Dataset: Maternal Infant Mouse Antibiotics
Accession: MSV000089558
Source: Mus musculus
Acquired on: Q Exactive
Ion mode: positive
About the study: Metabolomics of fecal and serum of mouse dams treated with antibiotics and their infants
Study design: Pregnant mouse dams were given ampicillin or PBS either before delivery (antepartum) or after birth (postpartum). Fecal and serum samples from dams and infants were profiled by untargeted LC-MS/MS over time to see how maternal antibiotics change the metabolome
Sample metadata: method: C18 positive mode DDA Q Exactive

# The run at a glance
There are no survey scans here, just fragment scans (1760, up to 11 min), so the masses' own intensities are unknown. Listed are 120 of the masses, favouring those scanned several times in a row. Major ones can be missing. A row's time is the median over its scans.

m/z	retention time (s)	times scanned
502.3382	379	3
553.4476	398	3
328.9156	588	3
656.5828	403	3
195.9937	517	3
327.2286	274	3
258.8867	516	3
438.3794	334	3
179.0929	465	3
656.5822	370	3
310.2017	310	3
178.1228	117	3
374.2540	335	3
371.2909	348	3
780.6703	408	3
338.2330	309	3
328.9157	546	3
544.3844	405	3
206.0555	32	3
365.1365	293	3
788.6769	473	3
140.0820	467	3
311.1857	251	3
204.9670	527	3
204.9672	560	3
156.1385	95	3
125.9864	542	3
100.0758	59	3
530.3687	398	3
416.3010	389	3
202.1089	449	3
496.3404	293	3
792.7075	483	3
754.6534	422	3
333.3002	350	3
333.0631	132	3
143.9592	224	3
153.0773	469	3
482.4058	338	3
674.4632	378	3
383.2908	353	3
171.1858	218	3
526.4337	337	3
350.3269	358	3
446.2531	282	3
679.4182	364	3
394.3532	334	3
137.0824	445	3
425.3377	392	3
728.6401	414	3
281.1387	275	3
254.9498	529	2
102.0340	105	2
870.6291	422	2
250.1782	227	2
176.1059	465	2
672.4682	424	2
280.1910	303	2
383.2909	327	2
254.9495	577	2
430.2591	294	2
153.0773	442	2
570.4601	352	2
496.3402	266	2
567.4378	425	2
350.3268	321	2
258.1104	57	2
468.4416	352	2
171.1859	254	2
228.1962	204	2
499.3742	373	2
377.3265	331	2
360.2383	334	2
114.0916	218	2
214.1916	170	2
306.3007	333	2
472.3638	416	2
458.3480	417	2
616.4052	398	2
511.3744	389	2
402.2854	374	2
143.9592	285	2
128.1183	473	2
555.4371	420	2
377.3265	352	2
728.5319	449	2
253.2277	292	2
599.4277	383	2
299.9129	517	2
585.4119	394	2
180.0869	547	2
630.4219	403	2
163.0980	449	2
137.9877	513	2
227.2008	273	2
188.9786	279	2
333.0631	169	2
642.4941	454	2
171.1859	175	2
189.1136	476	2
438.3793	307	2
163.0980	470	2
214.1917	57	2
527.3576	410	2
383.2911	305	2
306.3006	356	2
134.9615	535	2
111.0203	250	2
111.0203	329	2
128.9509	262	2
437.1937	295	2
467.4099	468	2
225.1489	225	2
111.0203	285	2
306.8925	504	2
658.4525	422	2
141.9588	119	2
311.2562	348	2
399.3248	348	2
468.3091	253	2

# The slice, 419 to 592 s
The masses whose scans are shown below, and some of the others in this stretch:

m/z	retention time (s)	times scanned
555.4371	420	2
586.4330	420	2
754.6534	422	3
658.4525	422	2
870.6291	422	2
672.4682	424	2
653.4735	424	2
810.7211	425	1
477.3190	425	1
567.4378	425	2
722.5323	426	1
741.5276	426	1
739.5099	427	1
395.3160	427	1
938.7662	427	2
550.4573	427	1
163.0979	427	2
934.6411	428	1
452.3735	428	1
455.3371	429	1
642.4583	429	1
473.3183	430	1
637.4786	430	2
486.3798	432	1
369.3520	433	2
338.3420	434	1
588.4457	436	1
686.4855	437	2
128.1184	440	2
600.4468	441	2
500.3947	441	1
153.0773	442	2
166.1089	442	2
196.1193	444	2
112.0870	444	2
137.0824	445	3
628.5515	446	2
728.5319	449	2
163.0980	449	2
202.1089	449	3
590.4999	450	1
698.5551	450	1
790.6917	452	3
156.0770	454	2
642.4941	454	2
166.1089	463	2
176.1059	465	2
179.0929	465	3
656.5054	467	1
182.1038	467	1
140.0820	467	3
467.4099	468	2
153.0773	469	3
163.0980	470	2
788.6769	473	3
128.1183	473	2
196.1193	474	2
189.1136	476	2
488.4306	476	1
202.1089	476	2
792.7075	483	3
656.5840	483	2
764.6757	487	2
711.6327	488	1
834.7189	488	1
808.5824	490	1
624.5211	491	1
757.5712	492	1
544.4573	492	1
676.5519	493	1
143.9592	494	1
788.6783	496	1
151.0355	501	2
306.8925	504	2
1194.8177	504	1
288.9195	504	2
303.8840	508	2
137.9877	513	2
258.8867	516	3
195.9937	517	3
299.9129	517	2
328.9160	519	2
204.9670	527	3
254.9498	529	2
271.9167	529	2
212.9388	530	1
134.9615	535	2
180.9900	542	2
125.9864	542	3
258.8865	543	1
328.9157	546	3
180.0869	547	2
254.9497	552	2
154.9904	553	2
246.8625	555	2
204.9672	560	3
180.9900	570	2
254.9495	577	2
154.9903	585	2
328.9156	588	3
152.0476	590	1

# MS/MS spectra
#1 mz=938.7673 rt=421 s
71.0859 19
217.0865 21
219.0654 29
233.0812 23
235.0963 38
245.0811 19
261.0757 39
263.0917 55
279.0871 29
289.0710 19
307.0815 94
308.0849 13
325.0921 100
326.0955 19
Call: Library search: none. No formula scored well. Low-mass fragments fit 71.0859 C5H11+.

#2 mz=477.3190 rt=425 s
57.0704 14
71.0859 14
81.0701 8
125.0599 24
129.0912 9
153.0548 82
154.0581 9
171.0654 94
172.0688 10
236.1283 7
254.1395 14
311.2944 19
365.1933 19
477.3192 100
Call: Best ion formula, uncertain: C26H46NaO6+.
Annotated peaks:
  477.3192 C26H46NaO6+ (precursor)
  365.1933 C18H30NaO6+
  311.2944 C20H39O2+
  171.0654 C8H11O4+
  153.0548 C8H9O3+
  129.0912 C7H13O2+
  125.0599 C7H9O2+
  81.0701 C6H9+
  71.0859 C5H11+
  57.0704 C4H9+

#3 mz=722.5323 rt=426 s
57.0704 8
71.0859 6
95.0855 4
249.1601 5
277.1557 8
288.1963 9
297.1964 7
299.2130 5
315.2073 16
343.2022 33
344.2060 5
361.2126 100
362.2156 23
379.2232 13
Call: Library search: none. Candidate ion formulas, none certain: C40H72N3O8+, score 0.38. Low-mass fragments fit 71.0859 C5H11+, 57.0704 C4H9+.

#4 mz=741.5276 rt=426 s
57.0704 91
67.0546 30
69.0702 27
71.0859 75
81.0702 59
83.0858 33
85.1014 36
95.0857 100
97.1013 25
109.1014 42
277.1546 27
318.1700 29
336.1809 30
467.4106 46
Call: A weak lead: PE 36:4, C41H74NO8P, [M+H]+. The selected precursor is its M+1 isotope peak.

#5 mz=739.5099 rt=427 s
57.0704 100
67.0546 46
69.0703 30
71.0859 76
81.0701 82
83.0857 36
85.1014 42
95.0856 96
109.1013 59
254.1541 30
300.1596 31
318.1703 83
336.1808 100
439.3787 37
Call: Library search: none. Candidate ion formulas, none certain: C40H71N2O10+, score 0.19. Low-mass fragments fit 109.1013 C8H13+, 95.0856 C7H11+, 85.1014 C6H13+, 83.0857 C6H11+, 81.0701 C6H9+, 71.0859 C5H11+, 69.0703 C5H9+, 67.0546 C5H7+, 57.0704 C4H9+.

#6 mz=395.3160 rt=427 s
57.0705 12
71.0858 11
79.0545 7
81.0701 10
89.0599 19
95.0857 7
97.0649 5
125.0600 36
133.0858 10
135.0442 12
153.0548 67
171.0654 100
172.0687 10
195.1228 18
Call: Ion C24H43O4+, likely [M+H]+ of C24H42O4; structure open.
Annotated peaks:
  171.0654 C8H11O4+
  153.0548 C8H9O3+
  135.0442 C8H7O2+
  125.0600 C7H9O2+
  97.0649 C6H9O+
  95.0857 C7H11+
  81.0701 C6H9+
  79.0545 C6H7+
  71.0858 C5H11+
  57.0705 C4H9+

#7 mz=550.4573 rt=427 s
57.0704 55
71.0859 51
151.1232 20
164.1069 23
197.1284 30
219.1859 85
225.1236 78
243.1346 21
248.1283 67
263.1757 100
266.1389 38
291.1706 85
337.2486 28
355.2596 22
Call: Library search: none. Candidate ion formulas, none certain: C32H60N3O4+, score 0.08. Low-mass fragments fit 164.1069 C10H14NO+, 151.1232 C9H15N2+, 71.0859 C5H11+, 57.0704 C4H9+.

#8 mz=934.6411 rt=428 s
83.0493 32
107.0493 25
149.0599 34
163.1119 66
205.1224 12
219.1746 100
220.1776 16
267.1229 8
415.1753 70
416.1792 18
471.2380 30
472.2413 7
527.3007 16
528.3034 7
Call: Tentatively CC(C)(C)c1cc(CCC(=O)OCC(CO)(COC(=O)CCc2cc(C(C)(C)C)c(O)c(C(C)(C)C)c2)COC(=O)CCc2cc(C(C)(C)C)c(O)c(C(C)(C)C)c2)cc(C(C)(C)C)c1O (C56H84O10, [M+NH4]+).
Annotated peaks:
  527.3007 C31H43O7+
  471.2380 C27H35O7+
  415.1753 C23H27O7+
  267.1229 C14H19O5+
  219.1746 C15H23O+
  205.1224 C13H17O2+
  163.1119 C11H15O+
  149.0599 C9H9O2+
  107.0493 C7H7O+
  83.0493 C5H7O+
Possible structures for C56H84O10 [M+NH4]+ (probability):
  CC(C)(C)c1cc(CCC(=O)OCC(CO)(COC(=O)CCc2cc(C(C)(C)C)c(O)c(C(C)(C)C)c2)COC(=O)CCc2cc(C(C)(C)C)c(O)c(C(C)(C)C)c2)cc(C(C)(C)C)c1O (0.68)
  none of these (0.32)

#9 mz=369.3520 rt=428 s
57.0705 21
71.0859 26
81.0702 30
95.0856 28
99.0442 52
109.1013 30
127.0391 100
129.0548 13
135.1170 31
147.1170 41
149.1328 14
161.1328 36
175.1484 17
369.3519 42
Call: Ion C27H45+, likely [M+H-2H2O]+ of C27H48O2; structure open. Class: Steroids and steroid derivatives.
Annotated peaks:
  369.3519 C27H45+ (precursor)
  175.1484 C13H19+
  161.1328 C12H17+
  149.1328 C11H17+
  147.1170 C11H15+
  135.1170 C10H15+
  109.1013 C8H13+
  95.0856 C7H11+
  81.0702 C6H9+
  71.0859 C5H11+
  57.0705 C4H9+
Possible structures for C27H48O2 [M+H-2H2O]+ (probability):
  5beta-cholestane-3alpha,7alpha-diol, CC(C)CCCC(C)C1CCC2C3C(O)CC4CC(O)CCC4(C)C3CCC12C (0.04)
  CC(C)CCCC(C)C1CCC2C3CCC4CC(O)CC(O)C4(C)C3CCC12C (0.03)
  5-beta-cholestan-3-beta,6-beta-diol, CC(C)CCCC(C)C1CCC2C3CC(O)C4CC(O)CCC4(C)C3CCC12C (0.03)
  none of these (0.90)

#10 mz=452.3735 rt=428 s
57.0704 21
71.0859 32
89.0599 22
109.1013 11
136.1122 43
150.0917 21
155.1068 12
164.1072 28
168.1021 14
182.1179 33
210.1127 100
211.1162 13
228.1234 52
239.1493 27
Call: Best ion formula, uncertain: C27H50NO4+.
Annotated peaks:
  228.1234 C11H18NO4+
  210.1127 C11H16NO3+
  182.1179 C10H16NO2+
  168.1021 C9H14NO2+
  164.1072 C10H14NO+
  155.1068 C9H15O2+
  150.0917 C9H12NO+
  136.1122 C9H14N+
  109.1013 C8H13+
  71.0859 C5H11+
  57.0704 C4H9+

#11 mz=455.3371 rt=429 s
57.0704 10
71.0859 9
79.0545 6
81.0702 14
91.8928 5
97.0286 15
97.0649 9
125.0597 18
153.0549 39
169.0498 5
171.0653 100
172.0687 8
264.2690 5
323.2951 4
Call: Best ion formula, uncertain: C26H47O6+. Another ion of the same compound would help confirm this.
Annotated peaks:
  323.2951 C21H39O2+
  171.0653 C8H11O4+
  169.0498 C8H9O4+
  153.0549 C8H9O3+
  125.0597 C7H9O2+
  97.0649 C6H9O+
  97.0286 C5H5O2+
  81.0702 C6H9+
  79.0545 C6H7+
  71.0859 C5H11+
  57.0704 C4H9+

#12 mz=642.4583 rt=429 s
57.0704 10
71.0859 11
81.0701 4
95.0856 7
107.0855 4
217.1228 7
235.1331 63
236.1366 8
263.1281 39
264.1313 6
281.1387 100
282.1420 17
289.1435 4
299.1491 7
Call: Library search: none. No formula scored well. Low-mass fragments fit 95.0856 C7H11+, 71.0859 C5H11+, 57.0704 C4H9+.

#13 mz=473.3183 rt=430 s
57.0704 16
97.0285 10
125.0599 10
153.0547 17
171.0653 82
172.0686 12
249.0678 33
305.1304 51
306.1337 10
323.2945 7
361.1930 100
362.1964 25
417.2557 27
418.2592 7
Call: Best ion formula, uncertain: C29H46O3P+.
Annotated peaks:
  417.2557 C25H38O3P+ (C4H8 lost)
  361.1930 C21H30O3P+
  305.1304 C17H22O3P+
  249.0678 C13H14O3P+
  57.0704 C4H9+
Possible structures for C29H45O3P [M+H]+ (probability):
  CC(C)(C)c1ccc(OP(C)(=O)Oc2ccc(C(C)(C)C)cc2C(C)(C)C)c(C(C)(C)C)c1 (0.15)
  bis(2,4-ditert-butylphenyl) methyl phosphite, COP(Oc1ccc(C(C)(C)C)cc1C(C)(C)C)Oc1ccc(C(C)(C)C)cc1C(C)(C)C (0.14)
  Cc1cc(C(C)(C)C)c(OP(O)Oc2ccc(C(C)(C)C)cc2C(C)(C)C)c(C(C)(C)C)c1 (0.05)
  none of these (0.66)

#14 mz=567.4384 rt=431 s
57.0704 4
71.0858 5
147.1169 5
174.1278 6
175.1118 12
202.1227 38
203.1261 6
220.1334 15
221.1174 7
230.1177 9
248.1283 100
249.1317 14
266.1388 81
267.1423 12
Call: Best ion formula, uncertain: C32H59N2O6+.
Annotated peaks:
  266.1388 C14H20NO4+
  248.1283 C14H18NO3+
  230.1177 C14H16NO2+
  221.1174 C13H17O3+
  220.1334 C13H18NO2+
  202.1227 C13H16NO+
  175.1118 C12H15O+
  174.1278 C12H16N+
  147.1169 C11H15+
  71.0858 C5H11+
  57.0704 C4H9+

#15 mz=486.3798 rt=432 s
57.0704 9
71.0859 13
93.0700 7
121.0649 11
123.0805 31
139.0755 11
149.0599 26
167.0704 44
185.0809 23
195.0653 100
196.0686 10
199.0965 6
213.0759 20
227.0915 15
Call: Ion C27H52NO6+, likely [M+NH4]+ of C27H48O6; structure open.
Annotated peaks:
  227.0915 C11H15O5+
  213.0759 C10H13O5+
  199.0965 C10H15O4+
  195.0653 C10H11O4+
  185.0809 C9H13O4+
  167.0704 C9H11O3+
  149.0599 C9H9O2+
  139.0755 C8H11O2+
  123.0805 C8H11O+
  121.0649 C8H9O+
  93.0700 C7H9+
  71.0859 C5H11+
  57.0704 C4H9+

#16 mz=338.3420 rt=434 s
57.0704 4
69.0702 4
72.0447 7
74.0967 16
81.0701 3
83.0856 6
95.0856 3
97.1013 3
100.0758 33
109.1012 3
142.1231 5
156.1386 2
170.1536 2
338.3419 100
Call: Ion C22H44NO+, likely [M+H]+ of C22H43NO; structure open. Class: Fatty Acyls.
Annotated peaks:
  338.3419 C22H44NO+ (precursor)
  170.1536 C10H20NO+
  156.1386 C9H18NO+
  142.1231 C8H16NO+
  109.1012 C8H13+
  100.0758 C5H10NO+
  97.1013 C7H13+
  95.0856 C7H11+
  83.0856 C6H11+
  81.0701 C6H9+
  74.0967 C4H12N+
  72.0447 C3H6NO+
  69.0702 C5H9+
  57.0704 C4H9+

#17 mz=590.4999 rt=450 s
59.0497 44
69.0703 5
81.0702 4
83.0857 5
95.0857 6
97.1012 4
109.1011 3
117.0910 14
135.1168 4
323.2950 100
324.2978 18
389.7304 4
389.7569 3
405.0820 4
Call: Ion C33H68NO7+, likely [M+NH4]+ of C33H64O7; structure open. Class: Fatty Acyls.
Annotated peaks:
  323.2950 C21H39O2+
  135.1168 C10H15+
  117.0910 C6H13O2+
  97.1012 C7H13+
  95.0857 C7H11+
  83.0857 C6H11+
  81.0702 C6H9+
  69.0703 C5H9+
  59.0497 C3H7O+

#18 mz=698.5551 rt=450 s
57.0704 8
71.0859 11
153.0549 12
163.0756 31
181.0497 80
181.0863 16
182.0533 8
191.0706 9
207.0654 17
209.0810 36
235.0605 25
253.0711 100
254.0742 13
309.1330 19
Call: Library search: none. No formula scored well. Low-mass fragments fit 153.0549 C8H9O3+, 71.0859 C5H11+, 57.0704 C4H9+.

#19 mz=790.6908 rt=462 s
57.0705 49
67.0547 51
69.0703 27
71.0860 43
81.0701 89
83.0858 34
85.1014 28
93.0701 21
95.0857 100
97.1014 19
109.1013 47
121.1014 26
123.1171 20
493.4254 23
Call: Ion C49H92NO6+, likely [M+NH4]+ of C49H88O6; structure open.
Annotated peaks:
  493.4254 C31H57O4+
  123.1171 C9H15+
  121.1014 C9H13+
  109.1013 C8H13+
  97.1014 C7H13+
  95.0857 C7H11+
  93.0701 C7H9+
  85.1014 C6H13+
  83.0858 C6H11+
  81.0701 C6H9+
  71.0860 C5H11+
  69.0703 C5H9+
  67.0547 C5H7+
  57.0705 C4H9+

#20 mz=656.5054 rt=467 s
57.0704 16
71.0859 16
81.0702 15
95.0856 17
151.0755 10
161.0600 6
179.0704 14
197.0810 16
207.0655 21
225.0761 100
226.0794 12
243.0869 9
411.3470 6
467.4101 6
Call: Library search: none. No formula scored well. Low-mass fragments fit 151.0755 C9H11O2+, 95.0856 C7H11+, 81.0702 C6H9+, 71.0859 C5H11+, 57.0704 C4H9+.

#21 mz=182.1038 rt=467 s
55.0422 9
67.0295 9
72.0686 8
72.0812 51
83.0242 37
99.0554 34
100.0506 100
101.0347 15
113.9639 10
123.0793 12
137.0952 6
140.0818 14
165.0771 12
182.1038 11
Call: Ion C7H12N5O+, likely [M+H]+ of C7H11N5O; structure open.
Annotated peaks:
  182.1038 C7H12N5O+ (precursor)
  165.0771 C7H9N4O+ (NH3 lost)
  140.0818 C6H10N3O+ (CH2N2 lost)
  123.0793 C6H9N3+•
  100.0506 C3H6N3O+ (C4H6N2 lost)
  99.0554 C4H7N2O+ (C3H5N3 lost)
  83.0242 C3H3N2O+ (C4H9N3 lost)
  72.0812 C4H10N+
  67.0295 C3H3N2+

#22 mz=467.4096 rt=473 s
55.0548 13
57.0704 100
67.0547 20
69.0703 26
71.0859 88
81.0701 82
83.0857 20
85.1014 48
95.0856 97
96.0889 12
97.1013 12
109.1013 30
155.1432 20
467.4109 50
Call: The ion is C29H55O4+.
Annotated peaks:
  467.4109 C29H55O4+ (precursor)
  155.1432 C10H19O+
  109.1013 C8H13+
  97.1013 C7H13+
  95.0856 C7H11+
  85.1014 C6H13+
  83.0857 C6H11+
  81.0701 C6H9+
  71.0859 C5H11+
  69.0703 C5H9+
  67.0547 C5H7+
  57.0704 C4H9+
  55.0548 C4H7+

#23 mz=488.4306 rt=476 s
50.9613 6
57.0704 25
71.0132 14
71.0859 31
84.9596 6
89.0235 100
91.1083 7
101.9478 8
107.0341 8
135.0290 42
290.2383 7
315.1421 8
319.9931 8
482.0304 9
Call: Ion C28H58NO5+, likely [M+NH4]+ of C28H54O5; structure open.
Annotated peaks:
  135.0290 C4H7O5+
  107.0341 C3H7O4+
  89.0235 C3H5O3+
  71.0859 C5H11+
  71.0132 C3H3O2+
  57.0704 C4H9+

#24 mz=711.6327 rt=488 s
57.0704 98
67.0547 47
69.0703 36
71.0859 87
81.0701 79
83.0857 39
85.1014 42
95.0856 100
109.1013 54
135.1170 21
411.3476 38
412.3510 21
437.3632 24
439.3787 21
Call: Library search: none. No formula scored well. Low-mass fragments fit 135.1170 C10H15+, 109.1013 C8H13+, 95.0856 C7H11+, 85.1014 C6H13+, 83.0857 C6H11+, 81.0701 C6H9+, 71.0859 C5H11+, 69.0703 C5H9+, 67.0547 C5H7+, 57.0704 C4H9+.

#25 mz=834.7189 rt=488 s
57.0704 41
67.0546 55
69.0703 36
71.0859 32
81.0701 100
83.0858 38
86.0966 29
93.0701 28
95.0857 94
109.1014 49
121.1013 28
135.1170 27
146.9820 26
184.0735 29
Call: The ion is C51H96NO7+. Class: Glycerolipids.
Annotated peaks:
  135.1170 C10H15+
  121.1013 C9H13+
  109.1014 C8H13+
  95.0857 C7H11+
  93.0701 C7H9+
  83.0858 C6H11+
  81.0701 C6H9+
  71.0859 C5H11+
  69.0703 C5H9+
  67.0546 C5H7+
  57.0704 C4H9+

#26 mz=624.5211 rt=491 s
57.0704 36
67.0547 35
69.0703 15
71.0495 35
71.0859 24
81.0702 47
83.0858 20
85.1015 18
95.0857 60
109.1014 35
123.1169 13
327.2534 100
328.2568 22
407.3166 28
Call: Best ion formula, uncertain: C37H70NO6+.
Annotated peaks:
  407.3166 C25H43O4+
  327.2534 C19H35O4+
  123.1169 C9H15+
  109.1014 C8H13+
  95.0857 C7H11+
  85.1015 C6H13+
  83.0858 C6H11+
  81.0702 C6H9+
  71.0859 C5H11+
  71.0495 C4H7O+
  69.0703 C5H9+
  67.0547 C5H7+
  57.0704 C4H9+

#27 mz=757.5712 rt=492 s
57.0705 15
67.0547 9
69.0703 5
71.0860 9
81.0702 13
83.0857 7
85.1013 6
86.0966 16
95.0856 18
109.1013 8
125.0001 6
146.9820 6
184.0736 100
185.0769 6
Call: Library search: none. No formula scored well. Low-mass fragments fit 109.1013 C8H13+, 95.0856 C7H11+, 86.0966 C5H12N+, 85.1013 C6H13+, 83.0857 C6H11+, 81.0702 C6H9+, 71.0860 C5H11+, 69.0703 C5H9+, 67.0547 C5H7+, 57.0705 C4H9+.

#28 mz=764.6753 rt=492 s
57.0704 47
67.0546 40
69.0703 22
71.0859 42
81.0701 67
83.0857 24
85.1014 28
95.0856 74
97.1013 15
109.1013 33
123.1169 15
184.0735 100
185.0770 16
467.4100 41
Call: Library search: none. No formula scored well. Low-mass fragments fit 123.1169 C9H15+, 109.1013 C8H13+, 97.1013 C7H13+, 95.0856 C7H11+, 85.1014 C6H13+, 83.0857 C6H11+, 81.0701 C6H9+, 71.0859 C5H11+, 69.0703 C5H9+, 67.0546 C5H7+, 57.0704 C4H9+.

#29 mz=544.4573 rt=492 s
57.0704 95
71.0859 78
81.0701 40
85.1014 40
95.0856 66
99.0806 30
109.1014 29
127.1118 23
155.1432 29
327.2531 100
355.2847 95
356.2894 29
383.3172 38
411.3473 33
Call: Ion C31H62NO6+, likely [M+NH4]+ of C31H58O6; structure open. Class: Glycerolipids.
Annotated peaks:
  411.3473 C25H47O4+
  383.3172 C23H43O4+
  355.2847 C21H39O4+
  327.2531 C19H35O4+
  155.1432 C10H19O+
  127.1118 C8H15O+
  109.1014 C8H13+
  99.0806 C6H11O+
  95.0856 C7H11+
  85.1014 C6H13+
  81.0701 C6H9+
  71.0859 C5H11+
  57.0704 C4H9+

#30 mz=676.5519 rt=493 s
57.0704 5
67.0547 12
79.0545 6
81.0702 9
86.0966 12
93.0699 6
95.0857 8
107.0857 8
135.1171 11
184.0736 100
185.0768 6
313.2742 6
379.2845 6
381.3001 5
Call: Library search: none. No formula scored well. Low-mass fragments fit 135.1171 C10H15+, 107.0857 C8H11+, 95.0857 C7H11+, 93.0699 C7H9+, 86.0966 C5H12N+, 81.0702 C6H9+, 79.0545 C6H7+, 67.0547 C5H7+.

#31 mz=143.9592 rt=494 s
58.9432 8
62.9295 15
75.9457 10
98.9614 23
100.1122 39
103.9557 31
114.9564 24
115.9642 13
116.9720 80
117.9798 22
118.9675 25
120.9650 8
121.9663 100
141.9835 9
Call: Reads as inorganic or metal-containing ion.

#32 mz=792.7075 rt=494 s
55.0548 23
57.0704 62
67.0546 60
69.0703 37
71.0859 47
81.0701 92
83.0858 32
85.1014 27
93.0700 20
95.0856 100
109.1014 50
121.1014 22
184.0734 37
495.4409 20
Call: The ion is best explained as C49H94NO6+.
Annotated peaks:
  495.4409 C31H59O4+
  121.1014 C9H13+
  109.1014 C8H13+
  95.0856 C7H11+
  93.0700 C7H9+
  85.1014 C6H13+
  83.0858 C6H11+
  81.0701 C6H9+
  71.0859 C5H11+
  69.0703 C5H9+
  67.0546 C5H7+
  57.0704 C4H9+
  55.0548 C4H7+

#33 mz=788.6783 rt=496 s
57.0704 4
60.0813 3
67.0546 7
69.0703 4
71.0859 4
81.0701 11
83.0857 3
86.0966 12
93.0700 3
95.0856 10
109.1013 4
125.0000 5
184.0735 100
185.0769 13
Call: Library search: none. No formula scored well. Low-mass fragments fit 95.0856 C7H11+, 86.0966 C5H12N+, 81.0701 C6H9+, 67.0546 C5H7+.

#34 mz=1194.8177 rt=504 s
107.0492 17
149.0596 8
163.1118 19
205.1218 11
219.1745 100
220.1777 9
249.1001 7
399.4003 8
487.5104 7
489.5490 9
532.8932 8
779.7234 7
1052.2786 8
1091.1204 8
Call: Ion C73H112NO12+, likely [M+NH4]+ of C73H108O12; structure open.
Annotated peaks:
  399.4003 C29H51+
  219.1745 C15H23O+
  205.1218 C13H17O2+
  163.1118 C11H15O+
  149.0596 C9H9O2+
  107.0492 C7H7O+

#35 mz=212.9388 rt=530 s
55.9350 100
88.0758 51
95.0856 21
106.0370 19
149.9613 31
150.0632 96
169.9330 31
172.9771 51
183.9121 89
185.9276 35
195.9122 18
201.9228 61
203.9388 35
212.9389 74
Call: Reads as iron adduct ion (FeC2H7NO5S+).

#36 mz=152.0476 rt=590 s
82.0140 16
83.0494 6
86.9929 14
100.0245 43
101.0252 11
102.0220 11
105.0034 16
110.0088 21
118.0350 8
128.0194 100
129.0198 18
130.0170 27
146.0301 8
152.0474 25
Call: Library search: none. No formula scored well. Low-mass fragments fit 83.0494 C5H7O+.

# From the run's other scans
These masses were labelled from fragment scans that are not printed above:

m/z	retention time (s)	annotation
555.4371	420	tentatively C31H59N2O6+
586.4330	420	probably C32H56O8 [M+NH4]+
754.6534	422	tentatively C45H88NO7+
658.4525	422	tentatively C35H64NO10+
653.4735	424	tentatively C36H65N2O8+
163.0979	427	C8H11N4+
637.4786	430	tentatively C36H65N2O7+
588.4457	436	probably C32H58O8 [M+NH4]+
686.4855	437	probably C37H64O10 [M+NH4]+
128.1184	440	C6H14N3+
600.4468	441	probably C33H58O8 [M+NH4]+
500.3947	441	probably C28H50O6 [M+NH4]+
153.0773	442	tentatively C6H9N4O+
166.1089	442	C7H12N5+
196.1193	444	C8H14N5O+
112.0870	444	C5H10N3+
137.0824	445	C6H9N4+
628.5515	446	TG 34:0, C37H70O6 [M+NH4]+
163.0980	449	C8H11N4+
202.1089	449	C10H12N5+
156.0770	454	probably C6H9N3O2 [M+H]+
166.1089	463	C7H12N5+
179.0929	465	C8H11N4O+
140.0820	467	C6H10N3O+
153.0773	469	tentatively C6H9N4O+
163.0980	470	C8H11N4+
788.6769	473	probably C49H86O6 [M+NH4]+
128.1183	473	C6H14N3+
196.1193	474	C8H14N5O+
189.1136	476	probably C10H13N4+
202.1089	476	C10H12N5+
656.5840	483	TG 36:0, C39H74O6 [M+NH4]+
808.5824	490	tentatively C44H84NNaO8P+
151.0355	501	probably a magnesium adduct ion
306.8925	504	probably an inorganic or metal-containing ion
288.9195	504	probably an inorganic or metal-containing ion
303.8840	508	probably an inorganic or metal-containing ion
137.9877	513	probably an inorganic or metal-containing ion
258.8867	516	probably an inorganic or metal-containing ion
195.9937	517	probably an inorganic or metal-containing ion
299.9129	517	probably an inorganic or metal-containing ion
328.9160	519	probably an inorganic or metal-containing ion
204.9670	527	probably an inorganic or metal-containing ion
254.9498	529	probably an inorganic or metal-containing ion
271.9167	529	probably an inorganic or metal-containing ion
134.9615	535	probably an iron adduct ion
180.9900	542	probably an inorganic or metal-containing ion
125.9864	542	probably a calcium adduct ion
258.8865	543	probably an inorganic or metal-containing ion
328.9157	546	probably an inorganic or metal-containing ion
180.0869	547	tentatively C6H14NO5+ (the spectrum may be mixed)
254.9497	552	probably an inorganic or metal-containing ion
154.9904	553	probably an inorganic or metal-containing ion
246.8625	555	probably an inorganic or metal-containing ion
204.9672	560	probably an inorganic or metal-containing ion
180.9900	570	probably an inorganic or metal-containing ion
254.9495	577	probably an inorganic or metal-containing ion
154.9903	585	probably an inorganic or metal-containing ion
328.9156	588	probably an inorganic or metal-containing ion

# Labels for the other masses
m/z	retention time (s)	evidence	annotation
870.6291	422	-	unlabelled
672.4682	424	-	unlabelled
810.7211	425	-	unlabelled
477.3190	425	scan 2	tentatively C26H46NaO6+
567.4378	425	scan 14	tentatively C32H59N2O6+
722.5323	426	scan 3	unlabelled
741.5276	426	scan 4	perhaps an isotope peak of C41H75NO8P+
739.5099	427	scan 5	unlabelled
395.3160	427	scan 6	probably C24H42O4 [M+H]+
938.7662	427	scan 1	unlabelled
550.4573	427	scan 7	unlabelled
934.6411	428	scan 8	tentatively CC(C)(C)c1cc(CCC(=O)OCC(CO)(COC(=O)CCc2cc(C(C)(C)C)c(O)c(C(C)(C)C)c2)COC(=O)CCc2cc(C(C)(C)C)c(O)c(C(C)(C)C)c2)cc(C(C)(C)C)c1O, C56H84O10 [M+NH4]+, usually a lab contaminant
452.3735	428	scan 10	tentatively C27H50NO4+
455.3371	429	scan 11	tentatively C26H47O6+
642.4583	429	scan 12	unlabelled
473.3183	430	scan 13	tentatively C29H46O3P+
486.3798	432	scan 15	probably C27H48O6 [M+NH4]+
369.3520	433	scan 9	probably C27H48O2 [M+H-2H2O]+
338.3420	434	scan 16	probably C22H43NO [M+H]+
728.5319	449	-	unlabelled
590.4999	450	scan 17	probably C33H64O7 [M+NH4]+
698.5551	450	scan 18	unlabelled
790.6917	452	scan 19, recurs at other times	probably C49H88O6 [M+NH4]+ (perhaps background, or a peak's tail)
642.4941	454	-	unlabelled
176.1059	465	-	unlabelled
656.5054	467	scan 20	unlabelled
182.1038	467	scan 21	probably C7H11N5O [M+H]+
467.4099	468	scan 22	C29H55O4+
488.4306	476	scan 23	probably C28H54O5 [M+NH4]+
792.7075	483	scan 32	C49H94NO6+
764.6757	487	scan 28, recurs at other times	unlabelled (perhaps background, or a peak's tail)
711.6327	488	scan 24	unlabelled
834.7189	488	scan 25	C51H96NO7+
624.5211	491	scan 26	tentatively C37H70NO6+
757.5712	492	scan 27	unlabelled
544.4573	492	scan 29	probably C31H58O6 [M+NH4]+
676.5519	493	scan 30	unlabelled
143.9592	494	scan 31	probably an inorganic or metal-containing ion
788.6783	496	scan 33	unlabelled
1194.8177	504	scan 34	probably C73H108O12 [M+NH4]+
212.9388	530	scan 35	probably an iron adduct ion
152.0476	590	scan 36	unlabelled